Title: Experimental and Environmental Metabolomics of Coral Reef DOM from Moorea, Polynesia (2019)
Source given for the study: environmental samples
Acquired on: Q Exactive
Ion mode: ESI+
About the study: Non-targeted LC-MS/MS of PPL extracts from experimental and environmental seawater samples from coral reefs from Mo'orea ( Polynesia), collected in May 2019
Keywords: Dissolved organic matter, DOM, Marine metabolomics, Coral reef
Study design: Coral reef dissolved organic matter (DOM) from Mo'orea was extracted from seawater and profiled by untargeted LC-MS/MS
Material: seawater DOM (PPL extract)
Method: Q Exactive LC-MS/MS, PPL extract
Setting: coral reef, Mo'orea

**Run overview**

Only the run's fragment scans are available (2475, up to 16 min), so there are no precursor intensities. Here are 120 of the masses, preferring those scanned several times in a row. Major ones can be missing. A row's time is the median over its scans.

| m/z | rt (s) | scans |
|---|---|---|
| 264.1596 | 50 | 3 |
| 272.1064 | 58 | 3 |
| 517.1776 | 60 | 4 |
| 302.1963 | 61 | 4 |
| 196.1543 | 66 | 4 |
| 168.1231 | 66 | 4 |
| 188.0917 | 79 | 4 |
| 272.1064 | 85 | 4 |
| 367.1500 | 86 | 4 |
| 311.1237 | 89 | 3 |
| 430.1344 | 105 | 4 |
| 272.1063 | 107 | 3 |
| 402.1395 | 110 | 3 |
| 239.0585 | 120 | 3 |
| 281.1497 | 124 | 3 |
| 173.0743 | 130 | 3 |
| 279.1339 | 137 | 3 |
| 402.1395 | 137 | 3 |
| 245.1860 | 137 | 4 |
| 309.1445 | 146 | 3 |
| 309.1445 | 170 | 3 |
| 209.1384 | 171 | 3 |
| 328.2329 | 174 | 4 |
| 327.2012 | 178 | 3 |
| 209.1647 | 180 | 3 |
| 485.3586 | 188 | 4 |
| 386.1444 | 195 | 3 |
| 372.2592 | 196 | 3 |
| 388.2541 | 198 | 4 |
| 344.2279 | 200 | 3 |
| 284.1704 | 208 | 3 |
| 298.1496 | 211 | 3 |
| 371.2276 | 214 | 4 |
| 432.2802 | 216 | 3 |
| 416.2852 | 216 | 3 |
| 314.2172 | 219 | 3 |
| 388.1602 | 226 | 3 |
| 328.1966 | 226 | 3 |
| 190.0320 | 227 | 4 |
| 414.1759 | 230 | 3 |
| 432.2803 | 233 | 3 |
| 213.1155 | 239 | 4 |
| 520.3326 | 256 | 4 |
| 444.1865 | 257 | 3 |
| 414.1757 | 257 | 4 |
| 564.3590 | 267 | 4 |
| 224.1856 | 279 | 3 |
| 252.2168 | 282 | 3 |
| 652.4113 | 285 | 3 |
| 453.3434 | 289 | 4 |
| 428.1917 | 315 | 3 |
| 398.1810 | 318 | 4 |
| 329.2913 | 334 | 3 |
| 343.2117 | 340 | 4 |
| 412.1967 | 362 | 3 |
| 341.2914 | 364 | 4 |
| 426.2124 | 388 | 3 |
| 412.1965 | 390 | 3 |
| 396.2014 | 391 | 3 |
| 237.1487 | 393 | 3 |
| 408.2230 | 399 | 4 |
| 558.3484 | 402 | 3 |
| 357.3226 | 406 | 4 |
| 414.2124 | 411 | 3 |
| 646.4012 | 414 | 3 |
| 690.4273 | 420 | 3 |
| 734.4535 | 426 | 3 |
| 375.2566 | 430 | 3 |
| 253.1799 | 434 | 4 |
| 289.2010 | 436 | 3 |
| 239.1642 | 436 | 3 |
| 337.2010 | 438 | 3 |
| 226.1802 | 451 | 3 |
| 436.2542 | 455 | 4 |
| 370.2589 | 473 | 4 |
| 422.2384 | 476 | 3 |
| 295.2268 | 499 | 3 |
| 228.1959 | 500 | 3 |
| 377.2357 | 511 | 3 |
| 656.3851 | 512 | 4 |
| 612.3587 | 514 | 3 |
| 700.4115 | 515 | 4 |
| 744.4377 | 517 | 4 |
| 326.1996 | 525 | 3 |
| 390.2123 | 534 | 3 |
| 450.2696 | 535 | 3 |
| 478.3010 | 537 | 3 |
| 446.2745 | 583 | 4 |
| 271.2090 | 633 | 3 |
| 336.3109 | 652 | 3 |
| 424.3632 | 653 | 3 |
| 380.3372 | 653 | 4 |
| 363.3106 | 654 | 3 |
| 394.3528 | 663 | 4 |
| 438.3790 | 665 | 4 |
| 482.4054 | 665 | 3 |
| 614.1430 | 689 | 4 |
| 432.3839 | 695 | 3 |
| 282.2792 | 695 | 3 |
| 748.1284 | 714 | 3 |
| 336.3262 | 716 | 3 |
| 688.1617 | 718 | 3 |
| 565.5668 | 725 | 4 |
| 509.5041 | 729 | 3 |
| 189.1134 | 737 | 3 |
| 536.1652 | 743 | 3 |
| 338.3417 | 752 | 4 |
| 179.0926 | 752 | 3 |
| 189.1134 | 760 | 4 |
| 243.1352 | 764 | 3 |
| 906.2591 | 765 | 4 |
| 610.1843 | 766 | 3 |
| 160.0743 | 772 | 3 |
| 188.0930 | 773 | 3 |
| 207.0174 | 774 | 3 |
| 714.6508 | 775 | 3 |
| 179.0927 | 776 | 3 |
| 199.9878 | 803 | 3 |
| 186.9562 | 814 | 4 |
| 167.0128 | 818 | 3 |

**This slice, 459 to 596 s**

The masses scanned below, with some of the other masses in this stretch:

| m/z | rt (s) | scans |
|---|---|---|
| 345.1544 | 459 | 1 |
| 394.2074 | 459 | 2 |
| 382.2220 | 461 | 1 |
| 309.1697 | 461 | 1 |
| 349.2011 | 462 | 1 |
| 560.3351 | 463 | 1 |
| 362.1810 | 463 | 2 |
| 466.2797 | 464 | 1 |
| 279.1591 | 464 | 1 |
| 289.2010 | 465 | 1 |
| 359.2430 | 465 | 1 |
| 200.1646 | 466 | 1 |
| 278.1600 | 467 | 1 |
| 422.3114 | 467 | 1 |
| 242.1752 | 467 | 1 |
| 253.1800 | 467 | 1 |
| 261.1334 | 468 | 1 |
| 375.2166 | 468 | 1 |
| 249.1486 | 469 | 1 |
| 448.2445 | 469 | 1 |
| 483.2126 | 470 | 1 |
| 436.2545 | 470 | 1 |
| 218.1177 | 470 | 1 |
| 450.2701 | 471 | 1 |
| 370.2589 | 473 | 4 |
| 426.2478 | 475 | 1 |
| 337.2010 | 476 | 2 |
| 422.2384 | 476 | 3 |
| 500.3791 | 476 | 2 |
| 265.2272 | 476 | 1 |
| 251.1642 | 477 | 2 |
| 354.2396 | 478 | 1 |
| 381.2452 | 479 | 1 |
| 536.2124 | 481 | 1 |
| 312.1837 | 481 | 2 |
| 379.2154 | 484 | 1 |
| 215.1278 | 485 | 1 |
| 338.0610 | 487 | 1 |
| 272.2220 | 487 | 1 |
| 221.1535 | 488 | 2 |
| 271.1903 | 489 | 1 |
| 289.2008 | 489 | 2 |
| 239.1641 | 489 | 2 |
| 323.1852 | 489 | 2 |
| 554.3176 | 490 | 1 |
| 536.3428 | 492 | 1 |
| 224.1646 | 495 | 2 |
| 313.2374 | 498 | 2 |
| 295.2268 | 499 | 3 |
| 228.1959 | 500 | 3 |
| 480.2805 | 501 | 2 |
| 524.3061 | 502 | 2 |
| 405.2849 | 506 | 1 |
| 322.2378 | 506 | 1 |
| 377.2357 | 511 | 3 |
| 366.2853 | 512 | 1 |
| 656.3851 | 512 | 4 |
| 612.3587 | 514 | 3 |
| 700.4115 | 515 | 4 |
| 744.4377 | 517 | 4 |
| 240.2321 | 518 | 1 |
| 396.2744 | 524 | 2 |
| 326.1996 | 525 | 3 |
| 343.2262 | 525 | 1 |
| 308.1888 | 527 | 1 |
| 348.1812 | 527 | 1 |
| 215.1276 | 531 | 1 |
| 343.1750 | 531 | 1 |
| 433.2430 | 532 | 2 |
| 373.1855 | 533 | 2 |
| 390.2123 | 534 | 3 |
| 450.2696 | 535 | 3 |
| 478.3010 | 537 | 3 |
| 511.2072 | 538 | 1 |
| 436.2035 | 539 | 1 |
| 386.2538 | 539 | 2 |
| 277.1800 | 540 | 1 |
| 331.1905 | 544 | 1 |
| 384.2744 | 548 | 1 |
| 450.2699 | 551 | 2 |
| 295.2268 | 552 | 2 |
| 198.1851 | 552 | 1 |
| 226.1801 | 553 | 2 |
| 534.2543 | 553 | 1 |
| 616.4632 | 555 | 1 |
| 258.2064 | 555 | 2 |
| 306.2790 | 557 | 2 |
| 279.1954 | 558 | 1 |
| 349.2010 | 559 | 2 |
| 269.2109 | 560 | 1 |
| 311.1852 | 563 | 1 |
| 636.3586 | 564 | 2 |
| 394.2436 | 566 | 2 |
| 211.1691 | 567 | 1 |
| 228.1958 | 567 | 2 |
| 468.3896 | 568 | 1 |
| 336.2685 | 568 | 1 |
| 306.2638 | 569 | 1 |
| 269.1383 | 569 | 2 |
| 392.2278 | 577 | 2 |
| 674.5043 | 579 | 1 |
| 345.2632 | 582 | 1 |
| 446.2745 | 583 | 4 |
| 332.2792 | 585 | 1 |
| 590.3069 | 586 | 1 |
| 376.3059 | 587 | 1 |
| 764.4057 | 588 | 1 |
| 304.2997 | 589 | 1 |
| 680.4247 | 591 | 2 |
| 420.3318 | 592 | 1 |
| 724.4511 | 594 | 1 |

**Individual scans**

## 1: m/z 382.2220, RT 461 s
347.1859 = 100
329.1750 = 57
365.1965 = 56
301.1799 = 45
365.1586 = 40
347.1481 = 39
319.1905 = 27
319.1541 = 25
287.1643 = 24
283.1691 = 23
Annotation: Ion C20H32NO6+, likely [M+NH4]+ of C20H28O6; structure open.

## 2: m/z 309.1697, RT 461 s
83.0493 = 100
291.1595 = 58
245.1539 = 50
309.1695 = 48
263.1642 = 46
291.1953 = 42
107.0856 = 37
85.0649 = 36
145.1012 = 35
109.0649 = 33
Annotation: Assigned product ions: 291.1595 C17H23O4+, 263.1642 C16H23O3+, 245.1539 C16H21O2+, 107.0856 C8H11+, 85.0649 C5H9O+, 83.0493 C5H7O+. Ion formula C17H25O5+; adduct and structure open.

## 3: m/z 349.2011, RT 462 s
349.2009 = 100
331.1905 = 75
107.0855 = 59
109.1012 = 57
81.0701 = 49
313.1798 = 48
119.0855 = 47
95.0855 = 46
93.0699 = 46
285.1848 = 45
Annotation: Assigned product ions: 331.1905 C20H27O4+, 109.1012 C8H13+, 107.0855 C8H11+. Ion C20H29O5+, likely [M+H]+ of C20H28O5; structure open.
Structure candidates for C20H28O5 [M+H]+, most likely first:
0.04 CC(C)C12C=C3C(O)CC4C5(C)CCC(OC5=O)C4(C)C3(CC1)OO2
0.04 CC1=CC2OC(=O)C(C)=C2CCC2(C)OC2CCC(C)(OO)C=CC1
0.03 CC1=CC(OO)CC(C)=CC2OC(=O)C(C)=C2CCC2(C)OC2CC1
0.89 not listed

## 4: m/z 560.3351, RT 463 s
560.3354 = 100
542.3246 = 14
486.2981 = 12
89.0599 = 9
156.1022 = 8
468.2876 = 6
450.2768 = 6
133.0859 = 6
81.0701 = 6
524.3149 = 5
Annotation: Neutral losses: H2O to 542.3246, 2 H2O to 524.3149. Small ions: 156.1022 C8H14NO2+, 133.0859 C6H13O3+, 89.0599 C4H9O2+, 81.0701 C6H9+. Commonly read as 133.0859 (polyethylene glycol unit), 89.0599 (polyethylene glycol unit), though other structures fit. Candidate ion formulas, none certain: C28H51NO8P+ 0.87. If right, neutral C28H50NO8P, [M+H]+.

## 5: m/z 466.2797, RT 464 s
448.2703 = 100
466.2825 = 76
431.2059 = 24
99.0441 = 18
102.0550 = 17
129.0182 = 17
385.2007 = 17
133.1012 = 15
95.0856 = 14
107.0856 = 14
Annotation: Assigned ions: 448.2703 C25H38NO6+, 99.0441 C5H7O2+. Ion formula C25H40NO7+; adduct and structure open.

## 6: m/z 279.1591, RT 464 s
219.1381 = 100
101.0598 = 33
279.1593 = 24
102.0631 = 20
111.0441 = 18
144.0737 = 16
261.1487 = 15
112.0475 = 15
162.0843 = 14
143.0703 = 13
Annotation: Fragment formulas: 219.1381 C14H19O2+, 101.0598 C5H9O2+. Ion formula C16H23O4+; adduct and structure open.

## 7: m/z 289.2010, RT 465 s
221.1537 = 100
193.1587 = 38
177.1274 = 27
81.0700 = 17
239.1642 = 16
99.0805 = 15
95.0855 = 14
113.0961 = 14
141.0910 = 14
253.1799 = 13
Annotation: Ion C15H29O5+, likely [M+H]+ of C15H28O5; structure open.

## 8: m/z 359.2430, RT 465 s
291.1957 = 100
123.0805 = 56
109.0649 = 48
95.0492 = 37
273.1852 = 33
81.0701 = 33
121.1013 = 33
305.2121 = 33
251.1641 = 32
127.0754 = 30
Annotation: Ion C19H35O6+, likely [M+H]+ of C19H34O6; structure open.

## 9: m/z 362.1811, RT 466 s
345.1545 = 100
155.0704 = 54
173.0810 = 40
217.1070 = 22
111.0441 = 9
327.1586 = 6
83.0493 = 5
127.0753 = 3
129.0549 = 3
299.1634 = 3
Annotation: Ion C16H28NO8+, likely [M+NH4]+ of C16H24O8; structure open.
Structure candidates for C16H24O8 [M+NH4]+, most likely first:
0.43 1,4,11,14-tetraoxacycloicosane-5,10,15,20-tetrone, O=C1CCCCC(=O)OCCOC(=O)CCCCC(=O)OCCO1
0.03 1,6,11,16-tetraoxacycloicosane-2,5,12,15-tetrone, O=C1CCC(=O)OCCCCOC(=O)CCC(=O)OCCCCO1
0.54 not listed

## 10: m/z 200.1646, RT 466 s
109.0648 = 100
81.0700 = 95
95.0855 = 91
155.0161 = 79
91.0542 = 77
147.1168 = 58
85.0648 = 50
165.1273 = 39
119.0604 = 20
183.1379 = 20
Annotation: Ion formula C11H22NO2+; adduct and structure open.

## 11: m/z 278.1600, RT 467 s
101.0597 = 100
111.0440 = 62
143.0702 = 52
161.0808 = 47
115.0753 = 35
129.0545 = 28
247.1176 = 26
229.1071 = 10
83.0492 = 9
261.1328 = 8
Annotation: Ion formula C12H24NO6+; adduct and structure open.

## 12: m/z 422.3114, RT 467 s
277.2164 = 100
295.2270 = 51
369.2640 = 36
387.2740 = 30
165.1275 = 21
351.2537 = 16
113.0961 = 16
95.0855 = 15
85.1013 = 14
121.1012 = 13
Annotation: Neutral losses: H2O + NH3 to 387.2740. A weak lead: MG 18:1;O3, C21H40O7, [M+NH4]+.

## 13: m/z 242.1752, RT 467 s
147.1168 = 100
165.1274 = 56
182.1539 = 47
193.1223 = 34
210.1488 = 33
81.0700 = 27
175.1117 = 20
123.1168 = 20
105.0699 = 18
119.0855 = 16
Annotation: Assigned product ions: 182.1539 C11H20NO+, 165.1274 C11H17O+, 147.1168 C11H15+. Ion formula C13H24NO3+; adduct and structure open.

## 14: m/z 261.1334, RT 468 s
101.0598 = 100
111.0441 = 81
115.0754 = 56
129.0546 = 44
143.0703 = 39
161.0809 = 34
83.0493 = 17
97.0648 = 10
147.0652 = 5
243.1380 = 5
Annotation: Neutral losses: C6H10O4 to 115.0754. Ion C12H21O6+, likely [M+H]+ of C12H20O6; structure open.

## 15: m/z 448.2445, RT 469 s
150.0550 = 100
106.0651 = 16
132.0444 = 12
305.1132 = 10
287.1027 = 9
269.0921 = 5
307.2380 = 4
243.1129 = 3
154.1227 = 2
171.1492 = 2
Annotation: Best ion formula, uncertain: C23H34N3O6+.
Structure candidates for C23H30N2O6 [M+NH4]+, most likely first:
0.14 O=C(Nc1ccc(Cc2ccc(NC(=O)OCCCCO)cc2)cc1)OCCCCO
0.86 not listed

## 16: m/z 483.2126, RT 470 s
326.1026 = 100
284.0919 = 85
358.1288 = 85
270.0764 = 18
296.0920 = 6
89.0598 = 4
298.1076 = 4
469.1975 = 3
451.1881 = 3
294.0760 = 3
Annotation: Ion formula C26H31N2O7+; adduct and structure open.

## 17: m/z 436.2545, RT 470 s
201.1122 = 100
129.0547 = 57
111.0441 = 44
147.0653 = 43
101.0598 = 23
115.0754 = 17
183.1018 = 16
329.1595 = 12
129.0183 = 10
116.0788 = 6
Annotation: [M+NH4]+ of C20H34O9; best candidate, uncertain: (AA-BD)2 linear, O=C(O)CCCCC(=O)OCCCCOC(=O)CCCCC(=O)OCCCCO.
Structure candidates for C20H34O9 [M+NH4]+, most likely first:
0.61 (AA-BD)2 linear, O=C(O)CCCCC(=O)OCCCCOC(=O)CCCCC(=O)OCCCCO
0.39 not listed

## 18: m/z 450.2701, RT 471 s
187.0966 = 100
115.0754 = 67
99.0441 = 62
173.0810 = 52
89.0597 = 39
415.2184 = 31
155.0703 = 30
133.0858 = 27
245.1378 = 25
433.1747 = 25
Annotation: Fragments: 187.0966 C9H15O4+, 173.0810 C8H13O4+, 115.0754 C6H11O2+, 99.0441 C5H7O2+. Best ion formula, uncertain: C21H40NO9+.

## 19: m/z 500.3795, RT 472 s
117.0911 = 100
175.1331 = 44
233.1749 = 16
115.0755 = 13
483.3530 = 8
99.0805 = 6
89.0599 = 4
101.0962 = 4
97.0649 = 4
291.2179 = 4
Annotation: [M+NH4]+ of C24H50O9, probably PPG (8), CC(O)COC(C)COC(C)COC(C)COC(C)COC(C)COC(C)COC(C)CO.
Structure candidates for C24H50O9 [M+NH4]+, most likely first:
0.75 PPG (8), CC(O)COC(C)COC(C)COC(C)COC(C)COC(C)COC(C)COC(C)CO
0.05 OCCCOCCCOCCCOCCCOCCCOCCCOCCCOCCCO
0.04 CC(O)COC(C)COC(C)COC(C)COCC(C)OCC(C)OCC(C)OCC(C)O
0.16 not listed

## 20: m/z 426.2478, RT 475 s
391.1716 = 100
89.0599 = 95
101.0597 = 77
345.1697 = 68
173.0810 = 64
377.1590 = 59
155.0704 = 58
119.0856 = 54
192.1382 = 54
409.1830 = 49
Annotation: Ion formula C22H36NO7+; adduct and structure open. A better scan would help confirm this.

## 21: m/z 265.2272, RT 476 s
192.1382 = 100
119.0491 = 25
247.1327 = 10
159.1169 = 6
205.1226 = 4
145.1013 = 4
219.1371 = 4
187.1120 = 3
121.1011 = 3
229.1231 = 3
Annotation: Best ion formula, uncertain: C16H29N2O+. This spectrum alone may not be enough to confirm it.

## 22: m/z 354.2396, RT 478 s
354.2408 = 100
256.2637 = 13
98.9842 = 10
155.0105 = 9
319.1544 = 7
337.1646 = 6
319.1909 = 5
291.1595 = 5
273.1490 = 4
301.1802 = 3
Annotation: Reads as calcium adduct ion (CaC15H37N3O2Na+).

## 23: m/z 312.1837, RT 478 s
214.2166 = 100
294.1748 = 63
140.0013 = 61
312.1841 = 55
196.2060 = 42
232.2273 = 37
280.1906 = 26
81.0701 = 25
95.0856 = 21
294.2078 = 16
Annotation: Neutral losses: SO3 to 232.2273. Small ions: 95.0856 C7H11+, 81.0701 C6H9+.

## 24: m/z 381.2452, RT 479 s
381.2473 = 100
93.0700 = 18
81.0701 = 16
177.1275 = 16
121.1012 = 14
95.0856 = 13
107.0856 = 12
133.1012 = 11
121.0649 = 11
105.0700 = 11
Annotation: Small ions: 121.1012 C9H13+, 107.0856 C8H11+, 95.0856 C7H11+, 93.0700 C7H9+, 81.0701 C6H9+. Candidate ion formulas, none certain: C22H37O3S+ 0.33.

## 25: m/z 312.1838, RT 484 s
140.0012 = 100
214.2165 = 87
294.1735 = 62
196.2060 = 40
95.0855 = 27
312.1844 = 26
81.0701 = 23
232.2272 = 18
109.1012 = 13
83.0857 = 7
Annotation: Neutral losses: H2O to 294.1735, SO3 to 232.2272. Candidate ion formulas, none certain: C13H30NO5S+ 0.89. If right, neutral C13H29NO5S, [M+H]+. If C13H30NO5S+: fragment formulas: 214.2165 C13H28NO+, 140.0012 C2H6NO4S+.

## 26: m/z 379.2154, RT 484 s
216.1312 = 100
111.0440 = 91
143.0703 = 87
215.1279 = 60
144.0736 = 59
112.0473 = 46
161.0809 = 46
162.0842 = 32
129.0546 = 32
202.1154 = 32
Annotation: Best ion formula, uncertain: C18H35O6S+. A better scan would help confirm this.

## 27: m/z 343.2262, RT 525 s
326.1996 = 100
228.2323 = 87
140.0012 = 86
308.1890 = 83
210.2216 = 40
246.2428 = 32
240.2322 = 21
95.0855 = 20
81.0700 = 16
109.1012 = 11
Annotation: Ion formula C22H31O3+; adduct and structure open. A better scan would help confirm this. Some main peaks are unassigned, so the spectrum may be mixed.

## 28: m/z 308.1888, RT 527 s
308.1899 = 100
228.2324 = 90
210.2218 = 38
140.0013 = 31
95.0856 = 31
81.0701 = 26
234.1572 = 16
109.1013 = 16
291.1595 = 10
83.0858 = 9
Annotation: Neutral losses: SO3 to 228.2324. Best ion formula, uncertain: C14H30NO4S+.

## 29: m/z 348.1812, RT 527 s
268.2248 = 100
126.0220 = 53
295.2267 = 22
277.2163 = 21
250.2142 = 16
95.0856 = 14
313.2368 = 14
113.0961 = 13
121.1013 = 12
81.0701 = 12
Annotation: Best ion formula, uncertain: C19H26NO5+. A better scan would help confirm this. Some main peaks are unassigned, so the spectrum may be mixed.

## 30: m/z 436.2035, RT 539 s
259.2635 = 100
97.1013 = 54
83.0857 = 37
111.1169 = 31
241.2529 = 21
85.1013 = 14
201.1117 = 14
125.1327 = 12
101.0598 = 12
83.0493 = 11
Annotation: Small ions: 125.1327 C9H17+, 111.1169 C8H15+, 97.1013 C7H13+, 85.1013 C6H13+, 83.0857 C6H11+.

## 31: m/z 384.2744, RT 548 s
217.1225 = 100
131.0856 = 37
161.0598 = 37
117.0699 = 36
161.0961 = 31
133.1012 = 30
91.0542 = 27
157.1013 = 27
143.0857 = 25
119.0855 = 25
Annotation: Fragments: 161.0598 C10H9O2+, 131.0856 C10H11+. Ion C21H38NO5+, likely [M+NH4]+ of C21H34O5; structure open.

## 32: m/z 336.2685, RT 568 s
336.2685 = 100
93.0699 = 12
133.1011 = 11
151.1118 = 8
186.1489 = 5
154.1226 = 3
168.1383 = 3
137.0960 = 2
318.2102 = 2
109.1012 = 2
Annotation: Assigned ions: 133.1011 C10H13+, 109.1012 C8H13+, 93.0699 C7H9+. Best ion formula, uncertain: C24H34N+.

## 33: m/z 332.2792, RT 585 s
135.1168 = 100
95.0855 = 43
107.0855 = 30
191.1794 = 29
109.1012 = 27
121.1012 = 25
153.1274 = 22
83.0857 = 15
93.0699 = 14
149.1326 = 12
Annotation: Ion C18H38NO4+, likely [M+NH4]+ of C18H34O4; structure open.
Structure candidates for C18H34O4 [M+NH4]+, most likely first:
0.29 CC(C)CC(C)(C#CC(C)(CC(C)C)OCCO)OCCO
0.71 not listed

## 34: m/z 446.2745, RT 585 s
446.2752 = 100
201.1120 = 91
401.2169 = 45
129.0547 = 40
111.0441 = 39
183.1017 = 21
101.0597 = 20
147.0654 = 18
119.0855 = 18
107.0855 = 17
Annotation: Neutral losses: C2H7N to 401.2169. Ion C22H40NO8+, likely [M+NH4]+ of C22H36O8; structure open. A better scan would help confirm this.

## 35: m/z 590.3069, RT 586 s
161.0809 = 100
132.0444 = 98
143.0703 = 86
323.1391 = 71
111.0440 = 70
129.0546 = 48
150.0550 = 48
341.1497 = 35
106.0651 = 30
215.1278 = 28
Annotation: Ion C30H44N3O9+, likely [M+NH4]+ of C30H40N2O9; structure open.

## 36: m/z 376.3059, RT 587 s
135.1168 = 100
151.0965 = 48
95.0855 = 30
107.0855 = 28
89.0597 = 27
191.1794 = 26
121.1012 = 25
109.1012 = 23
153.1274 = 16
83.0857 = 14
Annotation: Small ions: 151.0965 C6H15O4+, 135.1168 C10H15+, 107.0855 C8H11+, 95.0855 C7H11+, 89.0597 C4H9O2+. Commonly read as 89.0597 (polyethylene glycol unit), though other structures fit. Candidate ion formulas, none certain: C20H42NO5+ 0.87.

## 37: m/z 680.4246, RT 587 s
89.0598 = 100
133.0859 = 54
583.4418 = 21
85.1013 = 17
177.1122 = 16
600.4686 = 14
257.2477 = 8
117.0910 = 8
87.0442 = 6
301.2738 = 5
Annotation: Neutral losses: SO3 to 600.4686. Peaks explained: 583.4418 C30H63O10+, 133.0859 C6H13O3+, 89.0598 C4H9O2+. [M+NH4]+ of C30H62O13S; a weak lead is CCCCCCCCCCCCOCCOCCOCCOCCOCCOCCOCCOCCOCCOS(=O)(=O)O or something close to it.

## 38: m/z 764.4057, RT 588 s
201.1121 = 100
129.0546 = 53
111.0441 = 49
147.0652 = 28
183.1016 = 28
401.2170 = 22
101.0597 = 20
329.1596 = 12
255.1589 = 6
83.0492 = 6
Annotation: Assigned ions: 201.1121 C10H17O4+, 129.0546 C6H9O3+. Ion C36H62NO16+, likely [M+NH4]+ of C36H58O16; structure open.
Structure candidates for C36H58O16 [M+NH4]+, most likely first:
0.16 O=C(O)CCCCC(=O)OCCCCOC(=O)CCCCC(=O)OCCCCOC(=O)CCCCC(=O)OCCCCOC(=O)CCCCC(=O)O (in silico)
0.84 not listed

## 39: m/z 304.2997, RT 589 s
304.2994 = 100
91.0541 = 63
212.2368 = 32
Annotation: [M]+ of C21H38N: Benzododecinium, CCCCCCCCCCCC[N+](C)(C)Cc1ccccc1, or an isomer much like it.

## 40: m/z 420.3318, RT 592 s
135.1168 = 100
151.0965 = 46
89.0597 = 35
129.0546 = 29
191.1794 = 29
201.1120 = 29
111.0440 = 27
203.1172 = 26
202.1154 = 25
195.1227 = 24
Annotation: Best ion formula, uncertain: C22H46NO6+. A better scan would help confirm this.

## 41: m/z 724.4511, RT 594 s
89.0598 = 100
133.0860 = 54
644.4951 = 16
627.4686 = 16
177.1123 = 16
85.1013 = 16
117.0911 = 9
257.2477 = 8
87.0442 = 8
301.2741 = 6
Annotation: Neutral losses: SO3 to 644.4951. [M+NH4]+ of C32H66O14S; a weak lead is CCCCCCCCCCCCOCCOCCOCCOCCOCCOCCOCCOCCOCCOCCOS(=O)(=O)O or something close to it.

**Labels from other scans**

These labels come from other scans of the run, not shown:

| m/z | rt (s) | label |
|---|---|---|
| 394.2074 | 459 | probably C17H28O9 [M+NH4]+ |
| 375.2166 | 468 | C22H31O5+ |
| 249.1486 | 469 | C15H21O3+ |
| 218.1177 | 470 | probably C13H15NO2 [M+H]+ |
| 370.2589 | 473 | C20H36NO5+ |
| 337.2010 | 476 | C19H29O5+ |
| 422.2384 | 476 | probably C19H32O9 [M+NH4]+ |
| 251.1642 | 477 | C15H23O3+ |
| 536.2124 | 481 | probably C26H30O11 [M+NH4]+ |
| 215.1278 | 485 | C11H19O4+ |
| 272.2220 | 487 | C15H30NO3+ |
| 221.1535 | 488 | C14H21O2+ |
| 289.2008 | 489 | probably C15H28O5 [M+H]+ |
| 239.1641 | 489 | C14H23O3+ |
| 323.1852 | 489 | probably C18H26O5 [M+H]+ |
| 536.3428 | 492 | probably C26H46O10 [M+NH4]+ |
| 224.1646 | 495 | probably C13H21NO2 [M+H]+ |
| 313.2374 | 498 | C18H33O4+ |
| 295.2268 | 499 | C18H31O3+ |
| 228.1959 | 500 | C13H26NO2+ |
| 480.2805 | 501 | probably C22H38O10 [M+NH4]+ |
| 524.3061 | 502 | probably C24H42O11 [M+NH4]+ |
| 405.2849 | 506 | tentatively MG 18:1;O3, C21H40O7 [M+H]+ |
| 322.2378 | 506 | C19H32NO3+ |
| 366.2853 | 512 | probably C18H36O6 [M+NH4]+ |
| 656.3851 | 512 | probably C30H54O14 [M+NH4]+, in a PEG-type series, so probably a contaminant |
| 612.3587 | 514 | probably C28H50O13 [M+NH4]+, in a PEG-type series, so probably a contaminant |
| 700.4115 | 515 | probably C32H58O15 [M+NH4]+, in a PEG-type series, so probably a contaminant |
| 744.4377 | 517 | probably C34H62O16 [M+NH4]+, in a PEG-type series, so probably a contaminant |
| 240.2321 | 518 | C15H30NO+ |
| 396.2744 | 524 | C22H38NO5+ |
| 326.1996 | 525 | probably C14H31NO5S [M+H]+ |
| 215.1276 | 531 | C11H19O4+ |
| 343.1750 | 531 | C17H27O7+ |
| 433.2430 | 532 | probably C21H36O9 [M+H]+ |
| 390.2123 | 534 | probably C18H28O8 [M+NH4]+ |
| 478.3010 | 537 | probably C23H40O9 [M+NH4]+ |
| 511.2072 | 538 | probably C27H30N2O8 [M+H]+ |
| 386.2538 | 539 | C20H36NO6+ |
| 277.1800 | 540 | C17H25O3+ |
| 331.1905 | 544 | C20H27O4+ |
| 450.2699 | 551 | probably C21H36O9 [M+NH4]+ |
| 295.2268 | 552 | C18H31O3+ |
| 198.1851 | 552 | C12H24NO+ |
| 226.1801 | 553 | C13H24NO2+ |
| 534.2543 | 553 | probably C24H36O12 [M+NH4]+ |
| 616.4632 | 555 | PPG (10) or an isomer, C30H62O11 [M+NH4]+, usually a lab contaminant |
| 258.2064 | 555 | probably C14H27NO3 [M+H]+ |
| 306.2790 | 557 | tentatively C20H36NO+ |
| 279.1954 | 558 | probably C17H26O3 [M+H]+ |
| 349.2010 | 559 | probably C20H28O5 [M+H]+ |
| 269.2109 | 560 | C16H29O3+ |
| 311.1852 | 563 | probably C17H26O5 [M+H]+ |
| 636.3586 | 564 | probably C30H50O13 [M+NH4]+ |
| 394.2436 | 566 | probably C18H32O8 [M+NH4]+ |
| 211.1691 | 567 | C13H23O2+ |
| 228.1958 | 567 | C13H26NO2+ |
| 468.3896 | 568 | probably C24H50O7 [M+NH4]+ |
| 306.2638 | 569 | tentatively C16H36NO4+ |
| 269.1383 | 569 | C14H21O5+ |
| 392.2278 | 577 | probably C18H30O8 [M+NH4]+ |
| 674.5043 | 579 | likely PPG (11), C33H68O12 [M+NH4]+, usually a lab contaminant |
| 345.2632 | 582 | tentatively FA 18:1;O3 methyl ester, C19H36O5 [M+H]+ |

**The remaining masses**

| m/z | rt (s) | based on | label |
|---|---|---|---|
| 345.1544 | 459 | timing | probably [M+H]+ of the molecule that gives 362.1810 (C16H24O8) |
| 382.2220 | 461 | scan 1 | probably C20H28O6 [M+NH4]+ |
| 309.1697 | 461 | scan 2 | C17H25O5+ |
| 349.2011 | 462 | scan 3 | probably C20H28O5 [M+H]+ |
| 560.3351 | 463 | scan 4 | unlabelled |
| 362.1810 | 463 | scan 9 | probably C16H24O8 [M+NH4]+ |
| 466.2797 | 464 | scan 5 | C25H40NO7+ |
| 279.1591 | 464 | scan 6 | C16H23O4+ |
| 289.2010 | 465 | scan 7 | probably C15H28O5 [M+H]+ |
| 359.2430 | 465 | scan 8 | probably C19H34O6 [M+H]+ |
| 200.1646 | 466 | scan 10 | C11H22NO2+ |
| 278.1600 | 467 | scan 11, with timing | probably [M+NH4]+ of the molecule that gives 261.1334 (C12H20O6) |
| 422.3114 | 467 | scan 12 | tentatively MG 18:1;O3, C21H40O7 [M+NH4]+ |
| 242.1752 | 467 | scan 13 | C13H24NO3+ |
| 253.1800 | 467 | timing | probably [M+H-2H2O]+ of the molecule that gives 289.2010 (C15H28O5) |
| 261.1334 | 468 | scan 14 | probably C12H20O6 [M+H]+ |
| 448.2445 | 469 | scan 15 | tentatively C23H34N3O6+ |
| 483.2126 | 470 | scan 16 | C26H31N2O7+ |
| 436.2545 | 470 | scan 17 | tentatively (AA-BD)2 linear, C20H34O9 [M+NH4]+, usually a lab contaminant |
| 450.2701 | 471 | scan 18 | tentatively C21H40NO9+ |
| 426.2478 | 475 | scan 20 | probably C22H36NO7+ |
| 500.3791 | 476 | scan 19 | likely PPG (8), C24H50O9 [M+NH4]+, usually a lab contaminant |
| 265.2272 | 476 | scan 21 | tentatively C16H29N2O+ |
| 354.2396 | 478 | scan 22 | probably a calcium adduct ion |
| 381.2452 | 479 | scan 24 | unlabelled |
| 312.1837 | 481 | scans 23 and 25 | unlabelled |
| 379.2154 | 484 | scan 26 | tentatively C18H35O6S+ |
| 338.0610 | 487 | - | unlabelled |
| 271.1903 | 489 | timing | probably [M+H-H2O]+ of the molecule that gives 289.2008 (C15H28O5) |
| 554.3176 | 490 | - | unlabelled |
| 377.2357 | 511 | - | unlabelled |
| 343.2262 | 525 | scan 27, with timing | probably C22H31O3+ (the spectrum may be mixed), though it may just be [M+NH4]+ of the molecule that gives 326.1996 (C14H31NO5S) |
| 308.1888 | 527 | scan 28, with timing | probably [M+H-H2O]+ of the molecule that gives 326.1996 (C14H31NO5S) |
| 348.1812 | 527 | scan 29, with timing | tentatively C19H26NO5+ (the spectrum may be mixed), though it may just be [M+Na]+ of the molecule that gives 326.1996 (C14H31NO5S) |
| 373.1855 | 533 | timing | probably [M+H]+ of the molecule that gives 390.2123 (C18H28O8) |
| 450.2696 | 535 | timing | probably [M+NH4]+ of the molecule that gives 433.2430 (C21H36O9) |
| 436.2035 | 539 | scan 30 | unlabelled |
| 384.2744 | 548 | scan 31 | probably C21H34O5 [M+NH4]+ |
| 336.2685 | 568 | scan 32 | tentatively C24H34N+ |
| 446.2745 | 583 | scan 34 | probably C22H36O8 [M+NH4]+ |
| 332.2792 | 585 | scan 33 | probably C18H34O4 [M+NH4]+ |
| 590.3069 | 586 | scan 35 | probably C30H40N2O9 [M+NH4]+ |
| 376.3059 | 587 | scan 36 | unlabelled |
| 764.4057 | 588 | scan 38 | probably C36H58O16 [M+NH4]+ |
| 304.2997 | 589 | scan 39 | Benzododecinium or an isomer, C21H38N [M]+, usually a lab contaminant |
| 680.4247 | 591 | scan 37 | tentatively CCCCCCCCCCCCOCCOCCOCCOCCOCCOCCOCCOCCOCCOS(=O)(=O)O or an isomer, C30H62O13S [M+NH4]+, usually a lab contaminant |
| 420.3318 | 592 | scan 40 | tentatively C22H46NO6+ |
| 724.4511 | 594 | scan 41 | tentatively CCCCCCCCCCCCOCCOCCOCCOCCOCCOCCOCCOCCOCCOCCOS(=O)(=O)O or an isomer, C32H66O14S [M+NH4]+, usually a lab contaminant |

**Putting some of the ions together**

- At 463 s, 2 masses probably come from one molecule, C16H24O8: 362.1810 [M+NH4]+ and 345.1544 [M+H]+.
- At 465 s, 2 masses probably come from one molecule, C15H28O5: 289.2010 [M+H]+ and 253.1800 [M+H-2H2O]+.
- At 468 s, 2 masses probably come from one molecule, C12H20O6: 261.1334 [M+H]+ and 278.1600 [M+NH4]+.
- At 489 s, 2 masses probably come from one molecule, C15H28O5: 289.2008 [M+H]+ and 271.1903 [M+H-H2O]+.
- At 525 s, 2 masses probably come from one molecule, C14H31NO5S: 326.1996 [M+H]+ and 308.1888 [M+H-H2O]+.
- At 532 s, 2 masses probably come from one molecule, C21H36O9: 433.2430 [M+H]+ and 450.2696 [M+NH4]+.
- At 534 s, 2 masses probably come from one molecule, C18H28O8: 390.2123 [M+NH4]+ and 373.1855 [M+H]+.